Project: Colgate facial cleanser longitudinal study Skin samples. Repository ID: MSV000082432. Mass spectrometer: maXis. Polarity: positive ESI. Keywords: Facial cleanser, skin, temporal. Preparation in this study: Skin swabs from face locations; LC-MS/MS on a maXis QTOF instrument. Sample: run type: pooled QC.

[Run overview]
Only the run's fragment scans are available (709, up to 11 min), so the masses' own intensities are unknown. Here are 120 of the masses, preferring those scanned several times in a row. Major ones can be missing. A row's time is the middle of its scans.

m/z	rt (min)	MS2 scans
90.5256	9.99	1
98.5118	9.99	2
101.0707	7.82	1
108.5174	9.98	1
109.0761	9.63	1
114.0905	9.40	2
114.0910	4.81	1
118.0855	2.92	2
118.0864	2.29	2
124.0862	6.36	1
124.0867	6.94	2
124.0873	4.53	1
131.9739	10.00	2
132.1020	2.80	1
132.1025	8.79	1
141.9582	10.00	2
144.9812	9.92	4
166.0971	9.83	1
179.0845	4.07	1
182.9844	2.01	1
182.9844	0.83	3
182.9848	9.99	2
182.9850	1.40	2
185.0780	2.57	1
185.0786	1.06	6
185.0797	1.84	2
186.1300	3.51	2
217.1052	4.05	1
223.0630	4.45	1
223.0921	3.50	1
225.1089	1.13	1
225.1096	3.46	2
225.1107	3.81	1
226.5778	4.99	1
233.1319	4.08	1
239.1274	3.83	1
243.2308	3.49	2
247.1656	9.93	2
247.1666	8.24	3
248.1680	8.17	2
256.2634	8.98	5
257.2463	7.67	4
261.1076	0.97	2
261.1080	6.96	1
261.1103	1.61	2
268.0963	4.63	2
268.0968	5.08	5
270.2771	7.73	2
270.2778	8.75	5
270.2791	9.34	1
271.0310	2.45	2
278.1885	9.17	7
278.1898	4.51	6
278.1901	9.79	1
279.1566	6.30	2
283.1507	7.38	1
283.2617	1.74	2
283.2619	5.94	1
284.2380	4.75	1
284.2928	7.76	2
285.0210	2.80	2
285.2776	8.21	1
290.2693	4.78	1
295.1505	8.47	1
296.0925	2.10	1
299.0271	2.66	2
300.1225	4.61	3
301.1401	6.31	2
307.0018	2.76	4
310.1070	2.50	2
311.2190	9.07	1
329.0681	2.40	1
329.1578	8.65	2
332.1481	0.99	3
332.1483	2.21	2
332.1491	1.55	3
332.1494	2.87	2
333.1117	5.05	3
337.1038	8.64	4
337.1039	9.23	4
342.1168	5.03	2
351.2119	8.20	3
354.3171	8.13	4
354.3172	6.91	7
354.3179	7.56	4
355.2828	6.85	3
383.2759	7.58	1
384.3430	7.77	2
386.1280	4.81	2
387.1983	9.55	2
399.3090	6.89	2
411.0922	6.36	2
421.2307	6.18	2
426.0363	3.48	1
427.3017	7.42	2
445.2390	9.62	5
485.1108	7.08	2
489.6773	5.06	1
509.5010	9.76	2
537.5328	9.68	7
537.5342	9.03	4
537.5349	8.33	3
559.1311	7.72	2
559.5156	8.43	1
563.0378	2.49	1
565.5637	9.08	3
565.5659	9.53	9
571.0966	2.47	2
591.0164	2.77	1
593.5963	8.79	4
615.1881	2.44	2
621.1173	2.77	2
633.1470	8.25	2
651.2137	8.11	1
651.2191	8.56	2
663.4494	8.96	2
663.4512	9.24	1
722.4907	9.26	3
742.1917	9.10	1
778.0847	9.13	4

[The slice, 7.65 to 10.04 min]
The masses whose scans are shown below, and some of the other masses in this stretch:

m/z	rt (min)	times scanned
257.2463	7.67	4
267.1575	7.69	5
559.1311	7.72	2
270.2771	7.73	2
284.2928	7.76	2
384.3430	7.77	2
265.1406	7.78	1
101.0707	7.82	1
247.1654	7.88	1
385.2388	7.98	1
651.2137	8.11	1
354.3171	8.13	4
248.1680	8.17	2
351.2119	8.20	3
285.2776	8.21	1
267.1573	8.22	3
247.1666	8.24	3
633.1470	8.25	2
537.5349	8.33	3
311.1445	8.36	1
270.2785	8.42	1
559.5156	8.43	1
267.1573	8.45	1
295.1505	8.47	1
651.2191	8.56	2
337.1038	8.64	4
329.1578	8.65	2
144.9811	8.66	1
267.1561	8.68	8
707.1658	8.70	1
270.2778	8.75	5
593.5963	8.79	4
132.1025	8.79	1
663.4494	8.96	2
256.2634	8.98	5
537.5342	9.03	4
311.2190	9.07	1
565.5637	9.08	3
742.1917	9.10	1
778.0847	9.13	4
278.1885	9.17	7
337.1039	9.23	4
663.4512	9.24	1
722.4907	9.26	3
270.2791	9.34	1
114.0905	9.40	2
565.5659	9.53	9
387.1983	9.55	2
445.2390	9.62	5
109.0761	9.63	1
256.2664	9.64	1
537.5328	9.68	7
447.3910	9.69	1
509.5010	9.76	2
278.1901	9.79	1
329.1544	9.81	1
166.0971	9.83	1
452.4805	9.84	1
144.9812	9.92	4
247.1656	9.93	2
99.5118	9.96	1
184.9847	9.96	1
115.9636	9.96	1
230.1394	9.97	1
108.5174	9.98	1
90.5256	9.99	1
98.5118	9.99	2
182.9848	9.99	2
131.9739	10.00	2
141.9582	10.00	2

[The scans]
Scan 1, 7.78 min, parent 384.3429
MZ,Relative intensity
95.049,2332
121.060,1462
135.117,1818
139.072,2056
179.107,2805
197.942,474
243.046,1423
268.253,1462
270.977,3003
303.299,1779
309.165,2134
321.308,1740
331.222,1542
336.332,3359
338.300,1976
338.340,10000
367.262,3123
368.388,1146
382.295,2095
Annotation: Tentative composition C23H46NO3+. A better scan would help confirm this.

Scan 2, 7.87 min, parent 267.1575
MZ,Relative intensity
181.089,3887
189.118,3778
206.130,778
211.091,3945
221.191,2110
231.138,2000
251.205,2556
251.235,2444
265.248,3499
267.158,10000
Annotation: Tentative composition C13H24NaO4+. A better scan would help confirm this.

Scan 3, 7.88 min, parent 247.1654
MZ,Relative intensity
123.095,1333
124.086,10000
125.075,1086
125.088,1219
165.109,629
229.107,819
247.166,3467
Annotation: Composition C12H19N6+; not identified further. A better scan would help confirm this.
Peaks: m/z 124.086 C6H10N3+ | m/z 247.166 C12H19N6+ precursor

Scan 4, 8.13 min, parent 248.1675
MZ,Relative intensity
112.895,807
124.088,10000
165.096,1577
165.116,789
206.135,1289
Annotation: Ranked ion formulas (unconfirmed): C12H26NO2S+, score 0.10.

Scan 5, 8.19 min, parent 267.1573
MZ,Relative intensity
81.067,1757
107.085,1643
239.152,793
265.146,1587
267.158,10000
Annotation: Tentative composition C15H23O4+. A better scan would help confirm this.

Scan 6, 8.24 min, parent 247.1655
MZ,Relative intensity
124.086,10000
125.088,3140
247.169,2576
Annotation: Composition C12H19N6+; not identified further. A better scan would help confirm this.
Peaks: m/z 124.086 C6H10N3+ | m/z 247.169 C12H19N6+ precursor

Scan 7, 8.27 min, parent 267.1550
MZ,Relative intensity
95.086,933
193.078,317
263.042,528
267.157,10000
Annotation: Tentative composition C13H24NaO4+. A better scan would help confirm this.
Peaks: m/z 95.086 C7H11+ | m/z 267.157 C13H24NaO4+ precursor

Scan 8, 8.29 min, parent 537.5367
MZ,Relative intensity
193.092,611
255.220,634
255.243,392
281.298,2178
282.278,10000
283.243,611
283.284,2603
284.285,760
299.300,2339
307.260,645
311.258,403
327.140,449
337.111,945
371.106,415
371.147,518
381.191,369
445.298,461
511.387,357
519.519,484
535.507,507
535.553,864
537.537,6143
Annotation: [M+H]+ of C34H68N2O2; a weak lead is N-[2-(hexadecanoylamino)ethyl]hexadecanamide, CCCCCCCCCCCCCCCC(=O)NCCNC(=O)CCCCCCCCCCCCCCC or something close to it. Likely class: Fatty Acyls. A better scan would help confirm this.
Peaks: m/z 282.278 C18H36NO+ | m/z 283.243 C21H31+ | m/z 537.537 C34H69N2O2+ precursor

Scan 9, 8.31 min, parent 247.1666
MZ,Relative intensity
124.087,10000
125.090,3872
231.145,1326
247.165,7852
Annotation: Composition C12H19N6+; not identified further. A better scan would help confirm this.
Peaks: m/z 124.087 C6H10N3+ | m/z 247.165 C12H19N6+ precursor

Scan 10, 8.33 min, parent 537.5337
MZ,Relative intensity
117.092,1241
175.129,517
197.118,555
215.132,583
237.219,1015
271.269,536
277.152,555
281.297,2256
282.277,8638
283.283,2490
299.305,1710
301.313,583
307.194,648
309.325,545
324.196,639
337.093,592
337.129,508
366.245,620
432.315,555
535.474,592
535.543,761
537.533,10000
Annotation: Tentative composition C34H69N2O2+.
Peaks: m/z 117.092 C6H13O2+ | m/z 237.219 C16H29O+ | m/z 282.277 C18H36NO+ | m/z 299.305 C18H39N2O+ | m/z 309.325 C20H41N2+ | m/z 537.533 C34H69N2O2+ precursor
Structure candidates for C34H68N2O2 [M+H]+, most likely first: N-[2-(hexadecanoylamino)ethyl]hexadecanamide, CCCCCCCCCCCCCCCC(=O)NCCNC(=O)CCCCCCCCCCCCCCC: 0.29 | something else: 0.71

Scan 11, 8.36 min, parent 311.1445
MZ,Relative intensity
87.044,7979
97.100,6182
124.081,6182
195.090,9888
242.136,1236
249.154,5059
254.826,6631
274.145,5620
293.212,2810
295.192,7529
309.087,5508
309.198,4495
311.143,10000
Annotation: Small ions: 97.100 C7H13+, 87.044 C4H7O2+.

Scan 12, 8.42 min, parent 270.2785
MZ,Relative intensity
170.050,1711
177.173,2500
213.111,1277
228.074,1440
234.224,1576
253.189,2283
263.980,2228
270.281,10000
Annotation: Tentative composition C17H36NO+. A better scan would help confirm this.

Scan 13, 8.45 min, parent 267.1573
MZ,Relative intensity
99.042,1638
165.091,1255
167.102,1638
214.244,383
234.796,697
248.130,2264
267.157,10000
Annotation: Tentative composition C15H23O4+. A better scan would help confirm this.

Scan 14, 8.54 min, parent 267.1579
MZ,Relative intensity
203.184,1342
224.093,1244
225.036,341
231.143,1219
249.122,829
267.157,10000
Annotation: Tentative composition C15H23O4+. A better scan would help confirm this.

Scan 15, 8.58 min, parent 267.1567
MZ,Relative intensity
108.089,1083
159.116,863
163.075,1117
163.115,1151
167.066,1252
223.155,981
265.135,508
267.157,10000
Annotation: Tentative composition C15H23O4+. A better scan would help confirm this.

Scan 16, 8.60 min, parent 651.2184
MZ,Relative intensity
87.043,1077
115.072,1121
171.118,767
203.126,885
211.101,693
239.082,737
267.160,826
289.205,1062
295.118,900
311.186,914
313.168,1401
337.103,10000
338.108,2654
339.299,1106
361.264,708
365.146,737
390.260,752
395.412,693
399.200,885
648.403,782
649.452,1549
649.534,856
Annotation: Tentative composition C36H36NaO10+.
Peaks: m/z 87.043 C4H7O2+ | m/z 203.126 C10H19O4+ | m/z 267.160 C15H23O4+ | m/z 295.118 C15H19O6+ | m/z 311.186 C17H27O5+ | m/z 365.146 C15H25O10+

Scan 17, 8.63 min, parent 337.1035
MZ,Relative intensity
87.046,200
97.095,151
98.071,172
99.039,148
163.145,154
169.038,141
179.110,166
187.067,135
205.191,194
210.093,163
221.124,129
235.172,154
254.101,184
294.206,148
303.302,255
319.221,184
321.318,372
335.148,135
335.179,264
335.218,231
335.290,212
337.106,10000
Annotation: Tentative composition C18H18NaO5+. A better scan would help confirm this.

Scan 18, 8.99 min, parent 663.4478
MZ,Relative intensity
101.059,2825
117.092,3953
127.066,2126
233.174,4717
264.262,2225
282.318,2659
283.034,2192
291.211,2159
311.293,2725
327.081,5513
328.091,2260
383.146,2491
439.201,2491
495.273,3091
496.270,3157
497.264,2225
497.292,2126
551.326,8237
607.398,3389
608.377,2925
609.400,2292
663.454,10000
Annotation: Tentative composition C42H64O4P+. A better scan would help confirm this.

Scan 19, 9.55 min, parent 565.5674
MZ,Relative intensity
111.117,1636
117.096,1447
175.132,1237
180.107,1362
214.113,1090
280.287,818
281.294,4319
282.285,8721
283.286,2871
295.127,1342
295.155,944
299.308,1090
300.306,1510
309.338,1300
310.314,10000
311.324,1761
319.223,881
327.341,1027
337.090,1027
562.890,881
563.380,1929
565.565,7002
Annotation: Tentative composition C36H73N2O2+. Some main peaks are unassigned, so the spectrum may be mixed.

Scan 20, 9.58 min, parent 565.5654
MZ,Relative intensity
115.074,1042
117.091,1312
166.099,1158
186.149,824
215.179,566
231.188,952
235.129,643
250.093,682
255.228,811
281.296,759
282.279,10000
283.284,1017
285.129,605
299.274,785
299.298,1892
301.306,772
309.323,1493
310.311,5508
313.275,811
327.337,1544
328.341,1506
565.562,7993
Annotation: [M+H]+ of C36H72N2O2; a weak lead is N-[2-(hexadecanoylamino)ethyl]octadecanamide, CCCCCCCCCCCCCCCCCC(=O)NCCNC(=O)CCCCCCCCCCCCCCC or something close to it.
Peaks: m/z 117.091 C6H13O2+ | m/z 186.149 C10H20NO2+ | m/z 215.179 C16H23+ | m/z 281.296 C18H37N2+ | m/z 282.279 C18H36NO+ | m/z 299.274 C22H35+ | m/z 310.311 C20H40NO+ | m/z 327.337 C20H43N2O+ | m/z 565.562 C36H73N2O2+ precursor

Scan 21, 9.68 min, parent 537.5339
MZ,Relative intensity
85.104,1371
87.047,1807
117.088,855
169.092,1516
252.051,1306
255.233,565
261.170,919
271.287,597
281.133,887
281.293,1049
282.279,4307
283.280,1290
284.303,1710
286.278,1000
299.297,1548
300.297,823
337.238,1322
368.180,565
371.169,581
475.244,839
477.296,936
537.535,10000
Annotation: Tentative composition C34H69N2O2+.

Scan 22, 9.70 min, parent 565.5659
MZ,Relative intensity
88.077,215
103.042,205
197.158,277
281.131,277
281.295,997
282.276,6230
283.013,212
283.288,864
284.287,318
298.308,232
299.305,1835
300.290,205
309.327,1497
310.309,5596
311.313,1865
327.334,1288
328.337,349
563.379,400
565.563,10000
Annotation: Composition C36H73N2O2+; not identified further.
Peaks: m/z 281.295 C18H37N2+ | m/z 299.305 C18H39N2O+ | m/z 309.327 C20H41N2+ | m/z 310.309 C20H40NO+ | m/z 565.563 C36H73N2O2+ precursor

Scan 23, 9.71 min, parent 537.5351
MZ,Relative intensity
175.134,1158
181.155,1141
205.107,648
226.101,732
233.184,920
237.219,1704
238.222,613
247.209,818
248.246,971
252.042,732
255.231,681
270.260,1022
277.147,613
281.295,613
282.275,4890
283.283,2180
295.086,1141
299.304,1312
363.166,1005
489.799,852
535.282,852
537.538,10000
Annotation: Tentative composition C34H69N2O2+. A better scan would help confirm this.

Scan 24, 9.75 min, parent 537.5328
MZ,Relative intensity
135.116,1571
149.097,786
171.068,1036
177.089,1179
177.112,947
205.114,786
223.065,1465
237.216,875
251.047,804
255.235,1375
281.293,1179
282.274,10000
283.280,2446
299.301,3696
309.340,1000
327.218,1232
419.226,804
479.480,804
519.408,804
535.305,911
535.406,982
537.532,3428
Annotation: Likely formula C34H68N2O2 ([M+H]+, ion C34H69N2O2+). Some main peaks are unassigned, so the spectrum may be mixed.

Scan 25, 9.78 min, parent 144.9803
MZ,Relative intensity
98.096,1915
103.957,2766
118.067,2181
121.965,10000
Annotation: Likely inorganic or metal-containing ion.

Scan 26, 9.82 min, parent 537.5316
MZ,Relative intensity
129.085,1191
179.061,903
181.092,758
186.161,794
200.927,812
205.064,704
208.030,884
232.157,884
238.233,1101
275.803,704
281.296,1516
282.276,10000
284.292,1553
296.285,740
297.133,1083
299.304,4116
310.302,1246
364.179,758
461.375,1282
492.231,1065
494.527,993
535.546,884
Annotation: Tentative composition C34H69N2O2+. A better scan would help confirm this. Some main peaks are unassigned, so the spectrum may be mixed.

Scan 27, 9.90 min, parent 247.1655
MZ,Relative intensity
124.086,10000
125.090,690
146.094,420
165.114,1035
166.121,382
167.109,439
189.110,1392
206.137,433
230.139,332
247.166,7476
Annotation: Composition C12H19N6+; not identified further. A better scan would help confirm this.
Peaks: m/z 124.086 C6H10N3+ | m/z 165.114 C8H13N4+ | m/z 247.166 C12H19N6+ precursor

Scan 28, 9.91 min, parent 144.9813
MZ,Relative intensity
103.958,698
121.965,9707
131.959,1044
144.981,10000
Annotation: Likely inorganic or metal-containing ion.

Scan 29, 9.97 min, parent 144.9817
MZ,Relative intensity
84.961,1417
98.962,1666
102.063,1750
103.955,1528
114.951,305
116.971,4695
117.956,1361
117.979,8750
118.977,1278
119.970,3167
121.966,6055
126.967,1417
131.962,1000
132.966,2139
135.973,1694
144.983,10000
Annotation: Likely inorganic or metal-containing ion.

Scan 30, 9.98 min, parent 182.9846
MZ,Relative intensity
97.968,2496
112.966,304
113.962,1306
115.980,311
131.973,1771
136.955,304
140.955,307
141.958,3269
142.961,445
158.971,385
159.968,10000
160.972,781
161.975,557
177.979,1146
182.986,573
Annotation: Likely inorganic or metal-containing ion.

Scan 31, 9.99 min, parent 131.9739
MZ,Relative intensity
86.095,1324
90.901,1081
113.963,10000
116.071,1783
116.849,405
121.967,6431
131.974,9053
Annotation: Likely inorganic or metal-containing ion.

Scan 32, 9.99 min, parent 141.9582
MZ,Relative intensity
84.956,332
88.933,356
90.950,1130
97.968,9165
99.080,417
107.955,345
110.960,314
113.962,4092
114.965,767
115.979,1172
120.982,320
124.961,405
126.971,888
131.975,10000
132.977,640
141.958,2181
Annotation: Likely inorganic or metal-containing ion.

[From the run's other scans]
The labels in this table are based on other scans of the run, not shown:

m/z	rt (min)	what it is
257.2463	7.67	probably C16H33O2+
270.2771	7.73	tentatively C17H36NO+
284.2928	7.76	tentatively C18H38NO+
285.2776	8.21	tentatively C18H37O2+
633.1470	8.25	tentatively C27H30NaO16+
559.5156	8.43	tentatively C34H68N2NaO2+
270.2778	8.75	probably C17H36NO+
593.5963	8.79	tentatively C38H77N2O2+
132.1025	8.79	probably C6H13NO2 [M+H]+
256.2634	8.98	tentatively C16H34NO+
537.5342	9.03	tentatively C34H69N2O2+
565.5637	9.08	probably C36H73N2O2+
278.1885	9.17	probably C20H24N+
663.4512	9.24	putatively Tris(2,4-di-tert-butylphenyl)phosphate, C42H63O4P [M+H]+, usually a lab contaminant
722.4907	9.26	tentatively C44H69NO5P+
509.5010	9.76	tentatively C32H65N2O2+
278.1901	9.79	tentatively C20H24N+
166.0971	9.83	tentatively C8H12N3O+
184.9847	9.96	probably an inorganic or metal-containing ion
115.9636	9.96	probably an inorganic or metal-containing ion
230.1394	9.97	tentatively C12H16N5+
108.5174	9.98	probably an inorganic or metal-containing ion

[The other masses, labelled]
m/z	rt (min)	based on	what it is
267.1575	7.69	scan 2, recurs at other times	tentatively C13H24NaO4+ (perhaps background, or a peak's tail)
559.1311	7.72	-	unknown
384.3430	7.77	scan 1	tentatively C23H46NO3+
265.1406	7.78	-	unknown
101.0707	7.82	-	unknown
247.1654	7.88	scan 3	probably C12H19N6+
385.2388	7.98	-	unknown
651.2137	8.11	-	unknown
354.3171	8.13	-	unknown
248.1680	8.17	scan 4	unknown
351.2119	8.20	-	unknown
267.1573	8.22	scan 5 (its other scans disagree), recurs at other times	tentatively C15H23O4+ (perhaps background, or a peak's tail)
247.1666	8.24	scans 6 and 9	probably C12H19N6+
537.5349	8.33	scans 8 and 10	tentatively N-[2-(hexadecanoylamino)ethyl]hexadecanamide or an isomer, C34H68N2O2 [M+H]+, usually a lab contaminant
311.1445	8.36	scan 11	unknown
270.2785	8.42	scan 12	tentatively C17H36NO+
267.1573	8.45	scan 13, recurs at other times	tentatively C15H23O4+ (perhaps background, or a peak's tail)
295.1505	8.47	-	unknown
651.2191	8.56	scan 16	tentatively C36H36NaO10+
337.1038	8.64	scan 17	tentatively C18H18NaO5+
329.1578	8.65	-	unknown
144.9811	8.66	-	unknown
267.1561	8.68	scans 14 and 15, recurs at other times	tentatively C15H23O4+ (perhaps background, or a peak's tail)
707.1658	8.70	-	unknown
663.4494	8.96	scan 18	tentatively C42H64O4P+
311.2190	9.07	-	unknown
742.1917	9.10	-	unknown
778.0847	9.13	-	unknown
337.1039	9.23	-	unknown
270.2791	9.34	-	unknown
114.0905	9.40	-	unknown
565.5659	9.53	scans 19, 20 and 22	tentatively N-[2-(hexadecanoylamino)ethyl]octadecanamide or an isomer, C36H72N2O2 [M+H]+, usually a lab contaminant
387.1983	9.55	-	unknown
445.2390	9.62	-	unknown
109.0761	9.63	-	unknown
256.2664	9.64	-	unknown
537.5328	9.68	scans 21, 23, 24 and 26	probably C34H68N2O2 [M+H]+ (the spectrum may be mixed)
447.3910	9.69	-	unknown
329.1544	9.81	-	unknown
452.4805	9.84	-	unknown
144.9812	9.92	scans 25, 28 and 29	probably an inorganic or metal-containing ion
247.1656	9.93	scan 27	probably C12H19N6+
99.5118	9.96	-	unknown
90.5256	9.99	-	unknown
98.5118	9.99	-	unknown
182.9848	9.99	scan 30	probably an inorganic or metal-containing ion
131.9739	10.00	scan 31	probably an inorganic or metal-containing ion
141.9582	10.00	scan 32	probably an inorganic or metal-containing ion